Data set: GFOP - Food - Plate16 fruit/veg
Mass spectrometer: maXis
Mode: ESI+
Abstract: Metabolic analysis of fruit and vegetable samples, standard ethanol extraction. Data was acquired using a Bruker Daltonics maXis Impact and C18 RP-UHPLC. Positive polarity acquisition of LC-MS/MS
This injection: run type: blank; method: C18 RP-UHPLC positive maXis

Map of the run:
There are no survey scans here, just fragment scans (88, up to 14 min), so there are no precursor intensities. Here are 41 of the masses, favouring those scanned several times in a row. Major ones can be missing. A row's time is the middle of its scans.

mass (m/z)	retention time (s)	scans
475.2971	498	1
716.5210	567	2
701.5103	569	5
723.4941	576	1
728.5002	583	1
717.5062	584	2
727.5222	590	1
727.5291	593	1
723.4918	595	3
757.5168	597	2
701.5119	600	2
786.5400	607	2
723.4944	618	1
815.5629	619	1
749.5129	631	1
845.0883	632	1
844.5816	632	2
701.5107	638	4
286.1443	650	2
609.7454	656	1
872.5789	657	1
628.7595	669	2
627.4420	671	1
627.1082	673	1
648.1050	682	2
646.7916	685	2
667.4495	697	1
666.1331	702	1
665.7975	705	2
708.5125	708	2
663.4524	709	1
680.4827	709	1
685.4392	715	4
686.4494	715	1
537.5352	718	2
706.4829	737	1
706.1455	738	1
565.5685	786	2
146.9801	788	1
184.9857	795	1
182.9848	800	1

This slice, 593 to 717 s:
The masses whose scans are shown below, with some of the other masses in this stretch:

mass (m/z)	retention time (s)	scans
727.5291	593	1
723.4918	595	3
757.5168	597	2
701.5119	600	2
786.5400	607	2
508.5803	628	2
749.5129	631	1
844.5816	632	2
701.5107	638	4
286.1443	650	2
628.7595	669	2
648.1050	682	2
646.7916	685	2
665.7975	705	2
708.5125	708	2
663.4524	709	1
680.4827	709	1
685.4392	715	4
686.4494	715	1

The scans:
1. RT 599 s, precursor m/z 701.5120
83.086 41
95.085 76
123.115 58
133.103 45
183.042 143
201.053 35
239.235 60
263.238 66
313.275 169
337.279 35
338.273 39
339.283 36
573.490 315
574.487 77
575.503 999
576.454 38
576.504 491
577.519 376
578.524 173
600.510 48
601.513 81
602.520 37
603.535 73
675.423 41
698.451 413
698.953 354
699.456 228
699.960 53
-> Tentatively CCCCCC=CCC=CCCCCCCCC(=O)OCC(COP(=O)(O)OCC)OC(=O)CCCCCCCCCCCCCCC or a related isomer (C39H73O8P, [M+H]+).
Assigned peaks: 83.086 C6H11+; 95.085 C7H11+; 183.042 C5H12O5P+; 263.238 C18H31O+; 313.275 C19H37O3+; 573.490 C37H65O4+; 575.503 C37H67O4+; 577.519 C37H69O4+; 603.535 C39H71O4+

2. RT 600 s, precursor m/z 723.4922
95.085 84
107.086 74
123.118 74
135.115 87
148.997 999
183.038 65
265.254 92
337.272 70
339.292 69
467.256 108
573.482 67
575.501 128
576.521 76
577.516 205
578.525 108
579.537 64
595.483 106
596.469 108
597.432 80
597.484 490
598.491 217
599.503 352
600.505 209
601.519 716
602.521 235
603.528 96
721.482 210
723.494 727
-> Tentatively CCCCCC=CCC=CCCCCCCCC(=O)OCC(COP(=O)(O)OCC)OC(=O)CCCCCCCCCCCCCCC or a related isomer (C39H73O8P, [M+Na]+). This ion alone may not settle the call.
Assigned peaks: 95.085 C7H11+; 107.086 C8H11+; 148.997 C2H7NaO4P+; 265.254 C18H33O+; 579.537 C37H71O4+; 598.491 C37H67NaO4+•; 599.503 C37H68NaO4+; 601.519 C37H70NaO4+; 603.528 C37H72NaO4+; 723.494 C39H73NaO8P+ precursor

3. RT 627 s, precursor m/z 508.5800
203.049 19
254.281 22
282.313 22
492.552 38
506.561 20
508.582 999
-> Ion formula probably C35H74N+.

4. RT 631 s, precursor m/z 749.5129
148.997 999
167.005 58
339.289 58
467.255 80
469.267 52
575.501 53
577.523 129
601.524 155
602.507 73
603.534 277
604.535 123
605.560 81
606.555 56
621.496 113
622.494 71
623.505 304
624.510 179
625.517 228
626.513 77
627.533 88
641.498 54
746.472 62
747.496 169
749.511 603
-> Likely formula C41H75O8P ([M+Na]+, ion C41H75NaO8P+). A better scan would help confirm this.
Assigned peaks: 148.997 C2H7NaO4P+; 339.289 C21H39O3+; 469.267 C23H43NaO6P+; 621.496 C36H71NaO4P+; 625.517 C39H70NaO4+; 627.533 C39H72NaO4+; 749.511 C41H75NaO8P+ precursor

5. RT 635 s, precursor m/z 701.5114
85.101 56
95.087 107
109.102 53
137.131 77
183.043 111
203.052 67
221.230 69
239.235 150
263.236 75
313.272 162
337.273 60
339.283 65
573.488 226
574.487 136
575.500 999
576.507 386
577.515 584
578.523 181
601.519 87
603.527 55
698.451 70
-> [M+H]+ of C39H73O8P; probably 1-palmitoyl-2-linoleoyl-glycero-3-phosphoethanol, CCCCCC=CCC=CCCCCCCCC(=O)OC(COC(=O)CCCCCCCCCCCCCCC)COP(=O)(O)OCC or a near isomer. A better scan would help confirm this.
Structure candidates for C39H73O8P [M+H]+, most likely first: 0.17 1-palmitoyl-2-linoleoyl-glycero-3-phosphoethanol, CCCCCC=CCC=CCCCCCCCC(=O)OC(COC(=O)CCCCCCCCCCCCCCC)COP(=O)(O)OCC; 0.06 CCCCCC=CCC=CCCCCCCCC(=O)OCC(COP(=O)(O)OCC)OC(=O)CCCCCCCCCCCCCCC; 0.06 CCCCCCCC=CCCCCCCCC(=O)OCC(COP(=O)(O)OCC)OC(=O)CCCCCCCC=CCCCCCCC; 0.03 CCCCCC=CCCCCCCCC(=O)OCC(COP(=O)(O)OCC)OC(=O)CCCCCCCC=CCCCCCCCCC; 0.68 other
Assigned peaks: 85.101 C6H13+; 183.043 C12H7O2+; 263.236 C18H31O+; 313.272 C19H37O3+; 337.273 C21H37O3+; 573.488 C37H65O4+; 575.500 C37H67O4+; 601.519 C39H69O4+

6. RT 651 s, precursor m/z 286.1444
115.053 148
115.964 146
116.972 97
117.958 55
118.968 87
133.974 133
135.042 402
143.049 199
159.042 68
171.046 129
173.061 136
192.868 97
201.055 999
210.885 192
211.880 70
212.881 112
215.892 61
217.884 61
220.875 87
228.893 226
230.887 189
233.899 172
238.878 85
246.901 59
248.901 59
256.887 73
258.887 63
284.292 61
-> Ion formula probably C17H20NO3+. A better scan would help confirm this. Much of the strong signal is not assigned to this ion.

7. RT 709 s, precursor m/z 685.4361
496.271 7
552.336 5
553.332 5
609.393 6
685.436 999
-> Likely Tris(2,4-di-tert-butylphenyl)phosphate, CC(C)(C)c1ccc(OP(=O)(Oc2ccc(C(C)(C)C)cc2C(C)(C)C)Oc2ccc(C(C)(C)C)cc2C(C)(C)C)c(C(C)(C)C)c1 (C42H63O4P, [M+Na]+). This ion alone may not settle the call.
Assigned peaks: 496.271 C28H42NaO4P+•; 685.436 C42H63NaO4P+ precursor

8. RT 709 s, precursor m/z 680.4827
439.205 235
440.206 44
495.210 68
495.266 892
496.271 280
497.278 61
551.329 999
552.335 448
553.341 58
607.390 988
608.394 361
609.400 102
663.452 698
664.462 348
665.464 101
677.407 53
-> Likely Tris(2,4-di-tert-butylphenyl)phosphate, CC(C)(C)c1ccc(OP(=O)(Oc2ccc(C(C)(C)C)cc2C(C)(C)C)Oc2ccc(C(C)(C)C)cc2C(C)(C)C)c(C(C)(C)C)c1 (C42H63O4P, [M+NH4]+).
Structure candidates for C42H63O4P [M+NH4]+, most likely first: 0.80 Tris(2,4-di-tert-butylphenyl)phosphate, CC(C)(C)c1ccc(OP(=O)(Oc2ccc(C(C)(C)C)cc2C(C)(C)C)Oc2ccc(C(C)(C)C)cc2C(C)(C)C)c(C(C)(C)C)c1; 0.20 other
Assigned peaks: 439.205 C26H32O4P+; 495.266 C30H40O4P+; 497.278 C30H42O4P+; 551.329 C34H48O4P+; 607.390 C38H56O4P+; 663.452 C42H64O4P+; 664.462 C42H65O4P+•

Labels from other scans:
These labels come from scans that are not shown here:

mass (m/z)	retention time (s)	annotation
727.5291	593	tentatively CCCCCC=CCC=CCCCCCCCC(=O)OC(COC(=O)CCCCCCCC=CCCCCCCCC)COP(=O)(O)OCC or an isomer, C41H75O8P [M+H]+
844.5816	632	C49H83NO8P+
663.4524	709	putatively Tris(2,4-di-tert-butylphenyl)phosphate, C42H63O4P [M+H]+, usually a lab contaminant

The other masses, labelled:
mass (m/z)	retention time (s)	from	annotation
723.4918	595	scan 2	tentatively CCCCCC=CCC=CCCCCCCCC(=O)OCC(COP(=O)(O)OCC)OC(=O)CCCCCCCCCCCCCCC or an isomer, C39H73O8P [M+Na]+
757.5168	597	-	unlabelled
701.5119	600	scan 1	tentatively CCCCCC=CCC=CCCCCCCCC(=O)OCC(COP(=O)(O)OCC)OC(=O)CCCCCCCCCCCCCCC or an isomer, C39H73O8P [M+H]+
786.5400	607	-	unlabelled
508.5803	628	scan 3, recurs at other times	tentatively C35H74N+ (perhaps background, or a peak's tail)
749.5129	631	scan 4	probably C41H75O8P [M+Na]+
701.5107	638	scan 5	likely 1-palmitoyl-2-linoleoyl-glycero-3-phosphoethanol or an isomer, C39H73O8P [M+H]+
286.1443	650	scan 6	tentatively C17H20NO3+ (the spectrum may be mixed)
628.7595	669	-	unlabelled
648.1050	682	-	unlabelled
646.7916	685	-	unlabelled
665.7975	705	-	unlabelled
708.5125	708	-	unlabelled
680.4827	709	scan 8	likely Tris(2,4-di-tert-butylphenyl)phosphate, C42H63O4P [M+NH4]+, usually a lab contaminant
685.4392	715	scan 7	likely Tris(2,4-di-tert-butylphenyl)phosphate, C42H63O4P [M+Na]+, usually a lab contaminant
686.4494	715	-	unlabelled